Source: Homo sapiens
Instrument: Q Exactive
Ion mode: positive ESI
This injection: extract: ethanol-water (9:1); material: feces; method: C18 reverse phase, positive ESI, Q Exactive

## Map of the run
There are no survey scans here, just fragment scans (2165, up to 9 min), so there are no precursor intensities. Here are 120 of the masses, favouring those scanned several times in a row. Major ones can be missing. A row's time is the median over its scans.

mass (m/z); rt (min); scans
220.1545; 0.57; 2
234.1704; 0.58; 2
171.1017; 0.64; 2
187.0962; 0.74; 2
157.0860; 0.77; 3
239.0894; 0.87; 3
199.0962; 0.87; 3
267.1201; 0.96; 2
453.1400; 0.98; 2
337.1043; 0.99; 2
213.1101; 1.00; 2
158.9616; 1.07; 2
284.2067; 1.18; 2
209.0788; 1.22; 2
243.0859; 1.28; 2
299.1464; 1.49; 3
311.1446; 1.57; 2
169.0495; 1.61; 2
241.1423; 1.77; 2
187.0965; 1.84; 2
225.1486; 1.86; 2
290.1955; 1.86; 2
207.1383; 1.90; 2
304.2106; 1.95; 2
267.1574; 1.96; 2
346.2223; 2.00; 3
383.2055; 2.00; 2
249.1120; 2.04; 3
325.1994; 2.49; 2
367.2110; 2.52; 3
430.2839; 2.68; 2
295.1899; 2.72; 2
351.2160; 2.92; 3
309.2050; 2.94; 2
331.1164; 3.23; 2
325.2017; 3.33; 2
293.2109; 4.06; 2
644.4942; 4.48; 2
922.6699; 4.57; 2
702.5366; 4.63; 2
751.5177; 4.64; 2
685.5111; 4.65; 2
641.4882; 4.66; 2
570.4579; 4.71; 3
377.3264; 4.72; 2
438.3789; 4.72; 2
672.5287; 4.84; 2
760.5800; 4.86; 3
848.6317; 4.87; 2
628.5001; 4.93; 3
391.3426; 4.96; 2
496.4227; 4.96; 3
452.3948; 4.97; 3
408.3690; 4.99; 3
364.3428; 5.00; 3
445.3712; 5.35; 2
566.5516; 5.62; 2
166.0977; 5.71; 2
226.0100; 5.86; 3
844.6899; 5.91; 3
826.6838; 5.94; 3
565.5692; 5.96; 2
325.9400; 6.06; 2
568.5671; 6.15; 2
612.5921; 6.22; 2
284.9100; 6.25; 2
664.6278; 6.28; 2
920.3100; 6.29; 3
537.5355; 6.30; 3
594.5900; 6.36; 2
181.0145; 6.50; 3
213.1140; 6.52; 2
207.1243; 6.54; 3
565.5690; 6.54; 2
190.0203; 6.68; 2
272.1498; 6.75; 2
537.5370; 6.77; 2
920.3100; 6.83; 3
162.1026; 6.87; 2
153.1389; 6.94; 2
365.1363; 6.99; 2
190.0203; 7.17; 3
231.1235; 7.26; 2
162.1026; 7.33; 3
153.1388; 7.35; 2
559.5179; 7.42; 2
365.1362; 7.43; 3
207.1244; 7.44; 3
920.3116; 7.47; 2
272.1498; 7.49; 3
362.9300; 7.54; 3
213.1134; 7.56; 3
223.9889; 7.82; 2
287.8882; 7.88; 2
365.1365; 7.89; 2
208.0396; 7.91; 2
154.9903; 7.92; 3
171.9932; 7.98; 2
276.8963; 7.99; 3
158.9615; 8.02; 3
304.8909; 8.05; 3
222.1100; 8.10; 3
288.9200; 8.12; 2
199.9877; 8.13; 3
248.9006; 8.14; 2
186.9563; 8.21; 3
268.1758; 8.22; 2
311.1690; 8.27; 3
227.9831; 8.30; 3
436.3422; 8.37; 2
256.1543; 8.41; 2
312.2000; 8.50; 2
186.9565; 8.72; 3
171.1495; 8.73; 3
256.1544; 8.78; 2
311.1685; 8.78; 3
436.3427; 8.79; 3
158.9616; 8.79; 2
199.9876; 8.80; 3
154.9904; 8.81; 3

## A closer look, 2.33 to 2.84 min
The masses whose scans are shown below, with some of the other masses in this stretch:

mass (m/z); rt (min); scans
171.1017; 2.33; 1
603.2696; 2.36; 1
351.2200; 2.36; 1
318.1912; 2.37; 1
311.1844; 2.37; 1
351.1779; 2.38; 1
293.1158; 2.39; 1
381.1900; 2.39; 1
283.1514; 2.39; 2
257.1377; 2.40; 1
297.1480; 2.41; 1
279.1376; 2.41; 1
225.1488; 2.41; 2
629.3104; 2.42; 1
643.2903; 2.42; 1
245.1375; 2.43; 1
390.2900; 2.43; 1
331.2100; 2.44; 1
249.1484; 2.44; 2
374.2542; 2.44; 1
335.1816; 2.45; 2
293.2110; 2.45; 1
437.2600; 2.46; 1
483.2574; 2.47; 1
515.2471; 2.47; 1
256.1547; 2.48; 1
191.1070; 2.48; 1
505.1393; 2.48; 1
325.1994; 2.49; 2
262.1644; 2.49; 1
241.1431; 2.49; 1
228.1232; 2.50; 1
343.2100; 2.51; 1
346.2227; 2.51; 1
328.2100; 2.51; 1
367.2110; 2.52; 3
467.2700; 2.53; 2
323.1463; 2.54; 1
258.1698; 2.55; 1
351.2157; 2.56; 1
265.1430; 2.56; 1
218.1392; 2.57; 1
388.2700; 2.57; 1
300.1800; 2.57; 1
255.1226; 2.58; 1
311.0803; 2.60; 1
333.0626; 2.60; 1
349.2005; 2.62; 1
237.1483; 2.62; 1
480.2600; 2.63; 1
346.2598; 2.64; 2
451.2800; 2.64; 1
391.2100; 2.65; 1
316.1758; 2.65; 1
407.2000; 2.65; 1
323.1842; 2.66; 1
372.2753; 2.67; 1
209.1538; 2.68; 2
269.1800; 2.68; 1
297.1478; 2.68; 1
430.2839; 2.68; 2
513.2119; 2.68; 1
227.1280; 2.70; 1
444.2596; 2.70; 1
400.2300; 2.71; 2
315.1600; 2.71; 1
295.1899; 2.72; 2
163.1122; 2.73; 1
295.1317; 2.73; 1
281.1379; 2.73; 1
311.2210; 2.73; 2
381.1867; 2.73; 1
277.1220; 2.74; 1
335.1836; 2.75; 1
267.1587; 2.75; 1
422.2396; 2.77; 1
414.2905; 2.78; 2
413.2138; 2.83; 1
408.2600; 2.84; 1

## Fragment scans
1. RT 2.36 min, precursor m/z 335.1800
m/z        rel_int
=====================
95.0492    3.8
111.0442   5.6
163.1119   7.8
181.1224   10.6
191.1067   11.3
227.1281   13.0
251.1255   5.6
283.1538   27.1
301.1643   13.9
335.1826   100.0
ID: Unknown.

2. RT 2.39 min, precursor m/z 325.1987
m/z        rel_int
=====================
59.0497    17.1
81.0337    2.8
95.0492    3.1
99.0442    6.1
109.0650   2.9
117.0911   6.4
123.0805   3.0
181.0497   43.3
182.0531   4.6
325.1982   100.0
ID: Tentative formulas, best first: C18H29O5+, score 0.64. Assuming C18H29O5+: peaks explained: 181.0497 C9H9O4+, 123.0805 C8H11O+, 117.0911 C6H13O2+, 109.0650 C7H9O+, 99.0442 C5H7O2+, 95.0492 C6H7O+, 81.0337 C5H5O+, 59.0497 C3H7O+.

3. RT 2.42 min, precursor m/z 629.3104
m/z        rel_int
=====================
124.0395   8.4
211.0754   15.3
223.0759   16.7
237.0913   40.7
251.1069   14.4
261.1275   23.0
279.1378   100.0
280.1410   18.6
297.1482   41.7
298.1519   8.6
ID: Ion formula C38H45O8+; adduct and structure open. Estimated probability 0.99.
Fragment ions: m/z 211.0754 C14H11O2+; m/z 223.0759 C15H11O2+; m/z 237.0913 C16H13O2+; m/z 251.1069 C17H15O2+; m/z 261.1275 C19H17O+; m/z 279.1378 C19H19O2+; m/z 297.1482 C19H21O3+

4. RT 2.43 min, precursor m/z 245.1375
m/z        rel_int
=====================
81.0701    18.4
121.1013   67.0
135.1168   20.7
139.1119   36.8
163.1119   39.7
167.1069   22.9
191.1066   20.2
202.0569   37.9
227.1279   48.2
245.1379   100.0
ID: Ion formula C12H21O5+; adduct and structure open. May be an in-source fragment. Estimated probability 1.00.
Fragment ions: m/z 81.0701 C6H9+; m/z 121.1013 C9H13+; m/z 135.1168 C10H15+; m/z 139.1119 C9H15O+; m/z 163.1119 C11H15O+; m/z 167.1069 C10H15O2+ (C2H6O3 lost); m/z 191.1066 C12H15O2+ (3 H2O lost); m/z 227.1279 C12H19O4+ (H2O lost); m/z 245.1379 precursor

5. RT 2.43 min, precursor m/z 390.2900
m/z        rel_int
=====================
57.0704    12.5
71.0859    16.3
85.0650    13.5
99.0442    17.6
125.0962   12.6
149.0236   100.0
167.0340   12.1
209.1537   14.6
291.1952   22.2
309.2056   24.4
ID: Small ions: 71.0859 C5H11+, 57.0704 C4H9+.

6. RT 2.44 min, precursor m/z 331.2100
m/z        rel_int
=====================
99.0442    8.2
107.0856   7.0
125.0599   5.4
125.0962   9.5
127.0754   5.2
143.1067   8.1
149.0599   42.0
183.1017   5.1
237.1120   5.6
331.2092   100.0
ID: Tentative composition C15H32NaO6+. This ion alone may not settle the call.

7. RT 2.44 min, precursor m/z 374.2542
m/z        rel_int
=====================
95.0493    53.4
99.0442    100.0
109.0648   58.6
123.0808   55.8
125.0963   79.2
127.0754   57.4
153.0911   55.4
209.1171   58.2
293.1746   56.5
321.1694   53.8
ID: Ion C19H36NO6+, likely [M+NH4]+ of C19H32O6; structure open. Estimated probability 0.93.
Fragment ions: m/z 95.0493 C6H7O+; m/z 99.0442 C5H7O2+; m/z 109.0648 C7H9O+; m/z 123.0808 C8H11O+; m/z 125.0963 C8H13O+; m/z 127.0754 C7H11O2+; m/z 153.0911 C9H13O2+; m/z 293.1746 C17H25O4+

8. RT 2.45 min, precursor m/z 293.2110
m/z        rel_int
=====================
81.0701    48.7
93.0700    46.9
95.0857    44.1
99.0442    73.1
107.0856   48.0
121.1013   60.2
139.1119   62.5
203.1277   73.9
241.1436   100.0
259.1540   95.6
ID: Ion formula C18H29O3+; adduct and structure open. Estimated probability 1.00.
Fragment ions: m/z 81.0701 C6H9+; m/z 93.0700 C7H9+; m/z 95.0857 C7H11+; m/z 99.0442 C5H7O2+; m/z 107.0856 C8H11+; m/z 121.1013 C9H13+; m/z 139.1119 C9H15O+

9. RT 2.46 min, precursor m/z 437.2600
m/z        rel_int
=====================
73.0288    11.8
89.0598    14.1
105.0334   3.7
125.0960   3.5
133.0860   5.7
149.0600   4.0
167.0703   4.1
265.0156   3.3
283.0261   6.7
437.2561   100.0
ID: Small ions: 89.0598 C4H9O2+, 73.0288 C3H5O2+. Often a marker: 89.0598 (polyethylene glycol unit); isomers are possible.

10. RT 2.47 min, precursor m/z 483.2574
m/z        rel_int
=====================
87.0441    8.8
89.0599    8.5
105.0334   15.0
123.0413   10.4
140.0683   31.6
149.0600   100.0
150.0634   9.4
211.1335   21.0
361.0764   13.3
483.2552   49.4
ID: Tentative composition C23H40NaO9+. This spectrum alone may not be enough to confirm it. Estimated probability 0.62.
Fragment ions: m/z 87.0441 C4H7O2+; m/z 89.0599 C4H9O2+; m/z 105.0334 C7H5O+; m/z 123.0413 C5H8NaO2+; m/z 149.0600 C9H9O2+; m/z 211.1335 C12H19O3+; m/z 483.2552 precursor

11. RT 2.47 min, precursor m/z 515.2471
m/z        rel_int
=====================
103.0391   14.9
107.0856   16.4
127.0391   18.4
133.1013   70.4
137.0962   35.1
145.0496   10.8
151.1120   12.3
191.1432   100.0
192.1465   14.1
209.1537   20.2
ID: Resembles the [M+H]+ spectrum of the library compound (CC1=C(C=CC(C)OC2OC(CO)C(O)C(O)C2OC2OCC(O)(CO)C2O)C(C)(C)CC(=O)C1, m/z 503.2487); the precursor differs by +C. 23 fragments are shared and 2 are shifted. Likely C25H38O11, observed as [M+H]+. Treat the relationship as a lead only.
Fragment ions: m/z 107.0856 C8H11+; m/z 133.1013 C10H13+; m/z 137.0962 C9H13O+; m/z 145.0496 C6H9O4+; m/z 151.1120 C10H15O+; m/z 191.1432 C13H19O+; m/z 209.1537 C13H21O2+

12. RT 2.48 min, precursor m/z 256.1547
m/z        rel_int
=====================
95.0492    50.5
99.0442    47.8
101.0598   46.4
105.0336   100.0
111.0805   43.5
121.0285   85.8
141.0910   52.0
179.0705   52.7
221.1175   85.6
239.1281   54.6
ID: Ion formula C13H22NO4+; adduct and structure open. Estimated probability 0.97.
Fragment ions: m/z 95.0492 C6H7O+; m/z 99.0442 C5H7O2+; m/z 101.0598 C5H9O2+; m/z 105.0336 C7H5O+; m/z 111.0805 C7H11O+; m/z 121.0285 C7H5O2+; m/z 141.0910 C8H13O2+; m/z 179.0705 C10H11O3+; m/z 221.1175 C13H17O3+ (H2O + NH3 lost); m/z 239.1281 C13H19O4+ (NH3 lost)

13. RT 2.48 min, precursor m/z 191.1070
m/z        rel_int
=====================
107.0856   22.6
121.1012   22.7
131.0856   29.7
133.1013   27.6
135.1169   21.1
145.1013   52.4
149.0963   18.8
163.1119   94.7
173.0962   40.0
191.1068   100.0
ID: Ion formula C12H15O2+; adduct and structure open. Estimated probability 1.00.
Fragment ions: m/z 107.0856 C8H11+ (C4H4O2 lost); m/z 121.1012 C9H13+ (C3H2O2 lost); m/z 131.0856 C10H11+ (C2H4O2 lost); m/z 133.1013 C10H13+ (C2H2O2 lost); m/z 135.1169 C10H15+ (C2O2 lost); m/z 145.1013 C11H13+ (CH2O2 lost); m/z 149.0963 C10H13O+ (C2H2O lost); m/z 163.1119 C11H15O+ (CO lost); m/z 173.0962 C12H13O+ (H2O lost); m/z 191.1068 precursor

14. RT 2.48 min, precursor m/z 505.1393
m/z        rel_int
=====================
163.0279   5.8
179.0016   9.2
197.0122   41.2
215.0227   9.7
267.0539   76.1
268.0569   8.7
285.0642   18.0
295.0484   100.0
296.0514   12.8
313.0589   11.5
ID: Tentative formulas, best first: C21H29O12S+, score 0.10.

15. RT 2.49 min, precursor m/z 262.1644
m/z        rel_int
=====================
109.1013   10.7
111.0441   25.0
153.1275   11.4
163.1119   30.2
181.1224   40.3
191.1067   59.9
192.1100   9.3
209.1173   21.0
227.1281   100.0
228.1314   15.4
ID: Ion C12H24NO5+, likely [M+NH4]+ of C12H20O5; structure open. Estimated probability 0.99.
Fragment ions: m/z 109.1013 C8H13+; m/z 111.0441 C6H7O2+; m/z 153.1275 C10H17O+; m/z 163.1119 C11H15O+; m/z 181.1224 C11H17O2+; m/z 191.1067 C12H15O2+; m/z 209.1173 C12H17O3+ (2 H2O + NH3 lost); m/z 227.1281 C12H19O4+ (H2O + NH3 lost)

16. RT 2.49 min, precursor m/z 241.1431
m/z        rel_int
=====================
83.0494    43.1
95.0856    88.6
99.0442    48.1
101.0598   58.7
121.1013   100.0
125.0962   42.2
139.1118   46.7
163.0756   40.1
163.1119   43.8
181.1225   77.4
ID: Ion formula C13H21O4+; adduct and structure open. Estimated probability 0.99.
Fragment ions: m/z 83.0494 C5H7O+; m/z 95.0856 C7H11+; m/z 99.0442 C5H7O2+; m/z 101.0598 C5H9O2+; m/z 121.1013 C9H13+; m/z 125.0962 C8H13O+; m/z 139.1118 C9H15O+; m/z 163.0756 C10H11O2+; m/z 163.1119 C11H15O+ (C2H6O3 lost); m/z 181.1225 C11H17O2+ (C2H4O2 lost)

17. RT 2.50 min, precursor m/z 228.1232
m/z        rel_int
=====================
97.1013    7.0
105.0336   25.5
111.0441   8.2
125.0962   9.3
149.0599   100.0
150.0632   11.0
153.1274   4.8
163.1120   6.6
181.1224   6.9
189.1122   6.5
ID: [M+NH4]+ of C11H14O4, probably 2-(2-Hydroxyethoxy)ethyl benzoate, O=C(OCCOCCO)c1ccccc1. Estimated probability 0.76. Class: Benzene and substituted derivatives.
Chance of each structure for C11H14O4 [M+NH4]+: 2-(2-Hydroxyethoxy)ethyl benzoate, O=C(OCCOCCO)c1ccccc1 (0.76); other (0.24)
Fragment ions: m/z 97.1013 C7H13+; m/z 105.0336 C7H5O+ benzoyl; m/z 111.0441 C6H7O2+; m/z 125.0962 C8H13O+; m/z 149.0599 C9H9O2+; m/z 153.1274 C10H17O+ (CHNO3 lost); m/z 189.1122 C9H17O4+ (C2HN lost)

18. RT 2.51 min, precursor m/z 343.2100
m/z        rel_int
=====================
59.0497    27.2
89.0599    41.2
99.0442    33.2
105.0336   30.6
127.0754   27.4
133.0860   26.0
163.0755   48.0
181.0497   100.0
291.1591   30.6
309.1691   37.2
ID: Ion C18H31O6+, likely [M+H]+ of C18H30O6; structure open. This scan alone may not settle the call. Estimated probability 0.74.
Fragment ions: m/z 59.0497 C3H7O+; m/z 89.0599 C4H9O2+; m/z 99.0442 C5H7O2+; m/z 105.0336 C7H5O+; m/z 127.0754 C7H11O2+; m/z 133.0860 C6H13O3+; m/z 163.0755 C10H11O2+; m/z 181.0497 C9H9O4+; m/z 291.1591 C17H23O4+; m/z 309.1691 C17H25O5+

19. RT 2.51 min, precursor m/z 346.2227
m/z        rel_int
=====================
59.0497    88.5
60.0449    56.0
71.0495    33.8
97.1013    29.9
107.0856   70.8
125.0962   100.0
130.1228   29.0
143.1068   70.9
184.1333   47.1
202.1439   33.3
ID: Tentative composition C17H32NO6+. Estimated probability 0.81.
Fragment ions: m/z 59.0497 C3H7O+; m/z 71.0495 C4H7O+; m/z 97.1013 C7H13+; m/z 107.0856 C8H11+; m/z 125.0962 C8H13O+; m/z 143.1068 C8H15O2+; m/z 184.1333 C10H18NO2+; m/z 202.1439 C10H20NO3+

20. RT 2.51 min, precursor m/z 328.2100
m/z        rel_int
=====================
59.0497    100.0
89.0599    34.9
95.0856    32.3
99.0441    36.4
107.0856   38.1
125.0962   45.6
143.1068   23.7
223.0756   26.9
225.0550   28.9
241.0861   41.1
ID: Tentative composition C17H30NO5+. Estimated probability 0.70.
Fragment ions: m/z 59.0497 C3H7O+; m/z 95.0856 C7H11+; m/z 99.0441 C5H7O2+; m/z 107.0856 C8H11+; m/z 125.0962 C8H13O+; m/z 143.1068 C8H15O2+

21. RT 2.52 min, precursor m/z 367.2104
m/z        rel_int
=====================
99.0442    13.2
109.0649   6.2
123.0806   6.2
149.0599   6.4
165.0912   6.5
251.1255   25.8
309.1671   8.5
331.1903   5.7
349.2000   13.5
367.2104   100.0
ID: Likely magnesium adduct ion: MgC16H36O5Cl+. Estimated probability 0.67.

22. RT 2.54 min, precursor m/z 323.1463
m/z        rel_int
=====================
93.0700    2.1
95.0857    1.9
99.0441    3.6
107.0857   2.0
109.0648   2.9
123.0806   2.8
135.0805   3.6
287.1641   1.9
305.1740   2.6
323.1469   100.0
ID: Ion formula C15H24NaO6+; adduct and structure open. This ion alone may not settle the call. Estimated probability 0.96.
Fragment ions: m/z 93.0700 C7H9+; m/z 95.0857 C7H11+; m/z 99.0441 C5H7O2+; m/z 107.0857 C8H11+; m/z 109.0648 C7H9O+; m/z 123.0806 C8H11O+; m/z 135.0805 C9H11O+; m/z 323.1469 precursor

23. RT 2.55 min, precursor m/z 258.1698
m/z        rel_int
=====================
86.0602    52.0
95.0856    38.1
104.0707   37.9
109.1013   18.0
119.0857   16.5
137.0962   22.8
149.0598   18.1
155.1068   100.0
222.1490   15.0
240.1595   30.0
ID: Ion C13H24NO4+, likely [M+H]+ of C13H23NO4; structure open. Estimated probability 0.88.
Fragment ions: m/z 86.0602 C4H8NO+; m/z 95.0856 C7H11+; m/z 104.0707 C4H10NO2+; m/z 109.1013 C8H13+; m/z 119.0857 C9H11+; m/z 137.0962 C9H13O+; m/z 155.1068 C9H15O2+; m/z 222.1490 C13H20NO2+ (2 H2O lost); m/z 240.1595 C13H22NO3+ (H2O lost)

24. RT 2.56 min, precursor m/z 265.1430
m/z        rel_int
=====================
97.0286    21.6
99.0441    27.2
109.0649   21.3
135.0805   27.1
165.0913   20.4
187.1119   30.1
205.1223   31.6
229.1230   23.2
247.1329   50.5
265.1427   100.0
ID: Ion formula C15H21O4+; adduct and structure open. Estimated probability 1.00.
Fragment ions: m/z 97.0286 C5H5O2+; m/z 99.0441 C5H7O2+; m/z 109.0649 C7H9O+; m/z 135.0805 C9H11O+; m/z 165.0913 C10H13O2+; m/z 187.1119 C13H15O+ (C2H6O3 lost); m/z 205.1223 C13H17O2+ (C2H4O2 lost); m/z 229.1230 C15H17O2+ (2 H2O lost); m/z 247.1329 C15H19O3+ (H2O lost); m/z 265.1427 precursor

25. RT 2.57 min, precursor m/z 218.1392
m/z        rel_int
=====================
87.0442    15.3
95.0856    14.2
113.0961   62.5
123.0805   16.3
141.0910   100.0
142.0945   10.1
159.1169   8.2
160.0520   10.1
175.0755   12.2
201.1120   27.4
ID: Ion C10H20NO4+, likely [M+NH4]+ of C10H16O4; structure open. Estimated probability 0.96.
Fragment ions: m/z 87.0442 C4H7O2+; m/z 95.0856 C7H11+; m/z 113.0961 C7H13O+; m/z 123.0805 C8H11O+; m/z 141.0910 C8H13O2+ (C2H7NO2 lost); m/z 201.1120 C10H17O4+ (NH3 lost)

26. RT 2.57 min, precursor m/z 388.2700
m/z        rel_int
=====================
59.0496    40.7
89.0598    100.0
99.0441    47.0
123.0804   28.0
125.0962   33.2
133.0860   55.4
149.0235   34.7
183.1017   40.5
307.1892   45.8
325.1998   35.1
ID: Ion C20H38NO6+, likely [M+NH4]+ of C20H34O6; structure open. Estimated probability 0.84.
Fragment ions: m/z 59.0496 C3H7O+; m/z 89.0598 C4H9O2+; m/z 99.0441 C5H7O2+; m/z 123.0804 C8H11O+; m/z 125.0962 C8H13O+; m/z 133.0860 C6H13O3+; m/z 149.0235 C8H5O3+; m/z 183.1017 C10H15O3+; m/z 307.1892 C18H27O4+; m/z 325.1998 C18H29O5+

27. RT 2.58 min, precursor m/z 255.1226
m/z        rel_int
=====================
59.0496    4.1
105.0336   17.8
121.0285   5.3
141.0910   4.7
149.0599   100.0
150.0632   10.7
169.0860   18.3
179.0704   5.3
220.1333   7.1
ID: Tentatively 2-[2-(2-hydroxyethoxy)ethoxy]ethyl benzoate, O=C(OCCOCCOCCO)c1ccccc1 (C13H18O5, [M+H]+). Estimated probability 0.61. Class: Benzene and substituted derivatives.
Chance of each structure for C13H18O5 [M+H]+: 2-[2-(2-hydroxyethoxy)ethoxy]ethyl benzoate, O=C(OCCOCCOCCO)c1ccccc1 (0.61); other (0.39)
Fragment ions: m/z 59.0496 C3H7O+; m/z 105.0336 C7H5O+; m/z 121.0285 C7H5O2+; m/z 141.0910 C8H13O2+; m/z 149.0599 C9H9O2+; m/z 169.0860 C9H13O3+ (C4H6O2 lost); m/z 179.0704 C10H11O3+ (C3H8O2 lost)

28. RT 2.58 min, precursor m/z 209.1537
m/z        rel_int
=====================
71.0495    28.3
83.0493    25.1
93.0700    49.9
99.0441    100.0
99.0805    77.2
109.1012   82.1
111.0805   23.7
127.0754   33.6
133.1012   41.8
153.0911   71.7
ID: Ion C13H21O2+, likely [M+H]+ of C13H20O2; structure open. Estimated probability 0.82.
Fragment ions: m/z 71.0495 C4H7O+; m/z 83.0493 C5H7O+; m/z 93.0700 C7H9+; m/z 99.0441 C5H7O2+; m/z 99.0805 C6H11O+; m/z 109.1012 C8H13+; m/z 111.0805 C7H11O+ (C6H10O lost); m/z 127.0754 C7H11O2+ (C6H10 lost); m/z 133.1012 C10H13+ (C3H8O2 lost); m/z 153.0911 C9H13O2+ (C4H8 lost)

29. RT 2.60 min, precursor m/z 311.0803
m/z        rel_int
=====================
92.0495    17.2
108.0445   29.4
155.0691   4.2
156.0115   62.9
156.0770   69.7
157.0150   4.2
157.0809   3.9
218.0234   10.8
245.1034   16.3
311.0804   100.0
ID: Putatively Sulfadimethoxine (C12H14N4O4S, [M+H]+): COc1cc(NS(=O)(=O)c2ccc(N)cc2)nc(OC)n1 The isomer Sulfadoxine (COc1ncnc(NS(=O)(=O)c2ccc(N)cc2)c1OC) fits about as well. Belongs to Benzenoids / Benzene and substituted derivatives.
Fragment ions: m/z 92.0495 C6H6N+; m/z 108.0445 C6H6NO+; m/z 156.0115 C6H6NO2S+; m/z 156.0770 C6H10N3O2+; m/z 218.0234 C6H8N3O4S+ (C6H7N lost); m/z 245.1034 C12H13N4O2+ (H2O2S lost); m/z 311.0804 precursor

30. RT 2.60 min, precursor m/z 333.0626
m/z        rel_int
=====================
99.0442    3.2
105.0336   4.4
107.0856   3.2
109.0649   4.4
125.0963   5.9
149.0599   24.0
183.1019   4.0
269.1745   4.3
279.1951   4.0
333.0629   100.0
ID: Elutes with scan 29, and together they fit one molecule, C12H14N4O4S, as [M+H]+ there and [M+Na]+ here. Tentatively Sulfadimethoxine, COc1cc(NS(=O)(=O)c2ccc(N)cc2)nc(OC)n1 or a related isomer (C12H14N4O4S, [M+Na]+). This ion alone may not settle the call. Estimated probability 0.67.
Fragment ions: m/z 99.0442 C5H7O2+; m/z 105.0336 C7H5O+; m/z 107.0856 C8H11+; m/z 109.0649 C7H9O+; m/z 125.0963 C8H13O+; m/z 149.0599 C9H9O2+; m/z 183.1019 C11H14NNa+•; m/z 333.0629 precursor

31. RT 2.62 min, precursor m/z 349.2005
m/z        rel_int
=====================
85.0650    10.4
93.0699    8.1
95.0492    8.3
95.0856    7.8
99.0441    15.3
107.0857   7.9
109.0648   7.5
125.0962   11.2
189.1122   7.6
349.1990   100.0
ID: Ion formula C20H29O5+; adduct and structure open. This scan alone may not settle the call. Estimated probability 0.92.
Fragment ions: m/z 85.0650 C5H9O+; m/z 93.0699 C7H9+; m/z 95.0492 C6H7O+; m/z 95.0856 C7H11+; m/z 99.0441 C5H7O2+; m/z 107.0857 C8H11+; m/z 109.0648 C7H9O+; m/z 125.0962 C8H13O+; m/z 189.1122 C9H17O4+; m/z 349.1990 precursor

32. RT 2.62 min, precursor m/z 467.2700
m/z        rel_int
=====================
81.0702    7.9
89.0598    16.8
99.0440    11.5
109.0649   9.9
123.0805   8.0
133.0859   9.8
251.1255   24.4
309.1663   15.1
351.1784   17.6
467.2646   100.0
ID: Small ions: 89.0598 C4H9O2+, 81.0702 C6H9+. Often a marker: 89.0598 (polyethylene glycol unit); isomers are possible.

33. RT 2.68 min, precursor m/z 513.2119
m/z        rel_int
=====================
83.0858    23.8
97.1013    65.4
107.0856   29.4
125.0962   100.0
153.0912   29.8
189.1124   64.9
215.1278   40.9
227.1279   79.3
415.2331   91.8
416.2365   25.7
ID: Tentatively the lipid PA 18:2;O4 (C21H37O12P, [M+H]+). Estimated probability 0.83.
Fragment ions: m/z 83.0858 C6H11+; m/z 97.1013 C7H13+; m/z 107.0856 C8H11+; m/z 125.0962 C8H13O+; m/z 153.0912 C9H13O2+; m/z 189.1124 C9H17O4+; m/z 215.1278 C11H19O4+; m/z 227.1279 C12H19O4+; m/z 415.2331 C21H35O8+ (H3PO4 lost)

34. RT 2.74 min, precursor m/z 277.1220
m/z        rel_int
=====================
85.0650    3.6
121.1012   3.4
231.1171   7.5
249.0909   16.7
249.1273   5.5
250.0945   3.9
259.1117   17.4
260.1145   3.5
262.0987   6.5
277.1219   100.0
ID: Ion formula C19H17O2+; adduct and structure open. Estimated probability 1.00.
Fragment ions: m/z 85.0650 C5H9O+; m/z 231.1171 C18H15+ (CH2O2 lost); m/z 249.0909 C17H13O2+ (C2H4 lost); m/z 249.1273 C18H17O+ (CO lost); m/z 259.1117 C19H15O+ (H2O lost); m/z 262.0987 C18H14O2+•; m/z 277.1219 precursor

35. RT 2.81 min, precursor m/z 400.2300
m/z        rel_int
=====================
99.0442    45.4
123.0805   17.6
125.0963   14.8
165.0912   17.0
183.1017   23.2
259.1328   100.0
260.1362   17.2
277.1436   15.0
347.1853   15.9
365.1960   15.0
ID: Tentative composition C20H34NO7+. This scan alone may not settle the call. Estimated probability 0.72.
Fragment ions: m/z 99.0442 C5H7O2+; m/z 123.0805 C8H11O+; m/z 125.0963 C8H13O+; m/z 165.0912 C10H13O2+; m/z 183.1017 C10H15O3+; m/z 347.1853 C20H27O5+ (2 H2O + NH3 lost); m/z 365.1960 C20H29O6+ (H2O + NH3 lost)

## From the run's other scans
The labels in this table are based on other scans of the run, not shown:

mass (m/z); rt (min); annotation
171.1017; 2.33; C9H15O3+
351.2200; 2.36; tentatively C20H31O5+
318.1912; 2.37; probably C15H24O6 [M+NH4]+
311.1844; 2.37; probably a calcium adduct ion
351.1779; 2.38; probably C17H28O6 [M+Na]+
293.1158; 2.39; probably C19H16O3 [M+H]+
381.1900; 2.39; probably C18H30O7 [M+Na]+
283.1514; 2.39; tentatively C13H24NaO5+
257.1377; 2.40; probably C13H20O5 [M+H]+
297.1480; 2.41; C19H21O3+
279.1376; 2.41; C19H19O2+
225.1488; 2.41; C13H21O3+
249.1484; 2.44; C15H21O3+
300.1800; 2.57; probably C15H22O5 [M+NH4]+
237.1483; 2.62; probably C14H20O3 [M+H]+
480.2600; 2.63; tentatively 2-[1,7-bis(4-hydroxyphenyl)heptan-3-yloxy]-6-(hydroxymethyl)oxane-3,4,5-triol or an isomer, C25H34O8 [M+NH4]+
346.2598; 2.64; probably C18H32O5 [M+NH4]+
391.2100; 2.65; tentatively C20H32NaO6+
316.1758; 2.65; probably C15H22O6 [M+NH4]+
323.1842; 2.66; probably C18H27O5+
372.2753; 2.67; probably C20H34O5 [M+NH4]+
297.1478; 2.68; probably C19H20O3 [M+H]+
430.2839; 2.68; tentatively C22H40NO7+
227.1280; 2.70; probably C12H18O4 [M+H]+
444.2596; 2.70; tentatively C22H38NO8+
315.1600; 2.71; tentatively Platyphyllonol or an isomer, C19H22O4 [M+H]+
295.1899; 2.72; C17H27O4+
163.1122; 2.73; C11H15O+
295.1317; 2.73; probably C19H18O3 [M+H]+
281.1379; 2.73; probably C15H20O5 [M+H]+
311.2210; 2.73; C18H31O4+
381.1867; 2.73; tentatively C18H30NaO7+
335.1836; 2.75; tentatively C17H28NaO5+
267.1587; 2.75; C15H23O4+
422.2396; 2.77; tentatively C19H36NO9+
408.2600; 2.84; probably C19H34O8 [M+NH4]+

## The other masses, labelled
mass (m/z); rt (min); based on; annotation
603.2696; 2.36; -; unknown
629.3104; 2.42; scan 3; C38H45O8+
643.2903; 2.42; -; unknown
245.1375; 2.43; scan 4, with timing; probably [M+H]+ of the molecule that gives 262.1644 (C12H20O5)
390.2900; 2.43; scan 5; unknown
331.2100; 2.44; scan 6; tentatively C15H32NaO6+
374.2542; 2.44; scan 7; probably C19H32O6 [M+NH4]+
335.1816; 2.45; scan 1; unknown
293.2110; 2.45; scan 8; C18H29O3+
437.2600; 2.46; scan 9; unknown
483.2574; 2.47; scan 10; tentatively C23H40NaO9+
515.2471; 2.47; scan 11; probably C25H38O11 [M+H]+
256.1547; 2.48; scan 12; C13H22NO4+
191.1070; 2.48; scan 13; C12H15O2+
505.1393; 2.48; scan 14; unknown
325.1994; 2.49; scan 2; unknown
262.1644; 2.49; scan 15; probably C12H20O5 [M+NH4]+
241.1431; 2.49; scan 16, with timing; probably [M+H-NH3]+ of the molecule that gives 258.1698 (C13H23NO4)
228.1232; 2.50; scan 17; likely 2-(2-Hydroxyethoxy)ethyl benzoate, C11H14O4 [M+NH4]+, usually a lab contaminant
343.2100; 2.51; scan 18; probably C18H30O6 [M+H]+
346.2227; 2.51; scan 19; tentatively C17H32NO6+
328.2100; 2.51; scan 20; tentatively C17H30NO5+
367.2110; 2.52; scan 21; probably a magnesium adduct ion
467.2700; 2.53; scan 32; unknown
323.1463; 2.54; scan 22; probably C15H24NaO6+
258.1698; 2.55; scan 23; probably C13H23NO4 [M+H]+
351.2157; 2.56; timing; probably [M+Na]+ of the molecule that gives 346.2598 (C18H32O5)
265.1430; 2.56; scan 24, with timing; probably [M+H-H2O]+ of the molecule that gives 300.1800 (C15H22O5)
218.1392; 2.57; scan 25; probably C10H16O4 [M+NH4]+
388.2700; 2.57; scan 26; probably C20H34O6 [M+NH4]+
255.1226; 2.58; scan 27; tentatively 2-[2-(2-hydroxyethoxy)ethoxy]ethyl benzoate, C13H18O5 [M+H]+, usually a lab contaminant
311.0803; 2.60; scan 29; putatively Sulfadimethoxine or an isomer, C12H14N4O4S [M+H]+, often an added standard
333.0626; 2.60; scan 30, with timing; probably [M+Na]+ of the molecule that gives 311.0803 (putatively Sulfadimethoxine or an isomer), often an added standard
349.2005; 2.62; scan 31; probably C20H29O5+
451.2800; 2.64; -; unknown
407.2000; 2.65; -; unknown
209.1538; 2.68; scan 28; probably C13H20O2 [M+H]+
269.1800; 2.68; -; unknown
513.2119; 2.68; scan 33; tentatively PA 18:2;O4, C21H37O12P [M+H]+
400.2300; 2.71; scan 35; tentatively C20H34NO7+
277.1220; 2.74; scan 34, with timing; probably [M+H-H2O]+ of the molecule that gives 295.1317 (C19H18O3)
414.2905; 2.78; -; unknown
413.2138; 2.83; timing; probably [M+Na]+ of the molecule that gives 408.2600 (C19H34O8)

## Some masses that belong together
- At 2.49 min, 2 masses probably come from one molecule, C12H20O5: 262.1644 [M+NH4]+ and 245.1375 [M+H]+.
- At 2.55 min, 2 masses probably come from one molecule, C13H23NO4: 258.1698 [M+H]+ and 241.1431 [M+H-NH3]+.
- At 2.57 min, 2 masses probably come from one molecule, C15H22O5: 300.1800 [M+NH4]+ and 265.1430 [M+H-H2O]+.
- At 2.60 min, 2 masses probably come from one molecule, putatively Sulfadimethoxine or an isomer (C12H14N4O4S), often an added standard: 311.0803 [M+H]+ and 333.0626 [M+Na]+.
- At 2.64 min, 2 masses probably come from one molecule, C18H32O5: 346.2598 [M+NH4]+ and 351.2157 [M+Na]+.
- At 2.73 min, 2 masses probably come from one molecule, C19H18O3: 295.1317 [M+H]+ and 277.1220 [M+H-H2O]+.
- At 2.84 min, 2 masses probably come from one molecule, C19H34O8: 408.2600 [M+NH4]+ and 413.2138 [M+Na]+.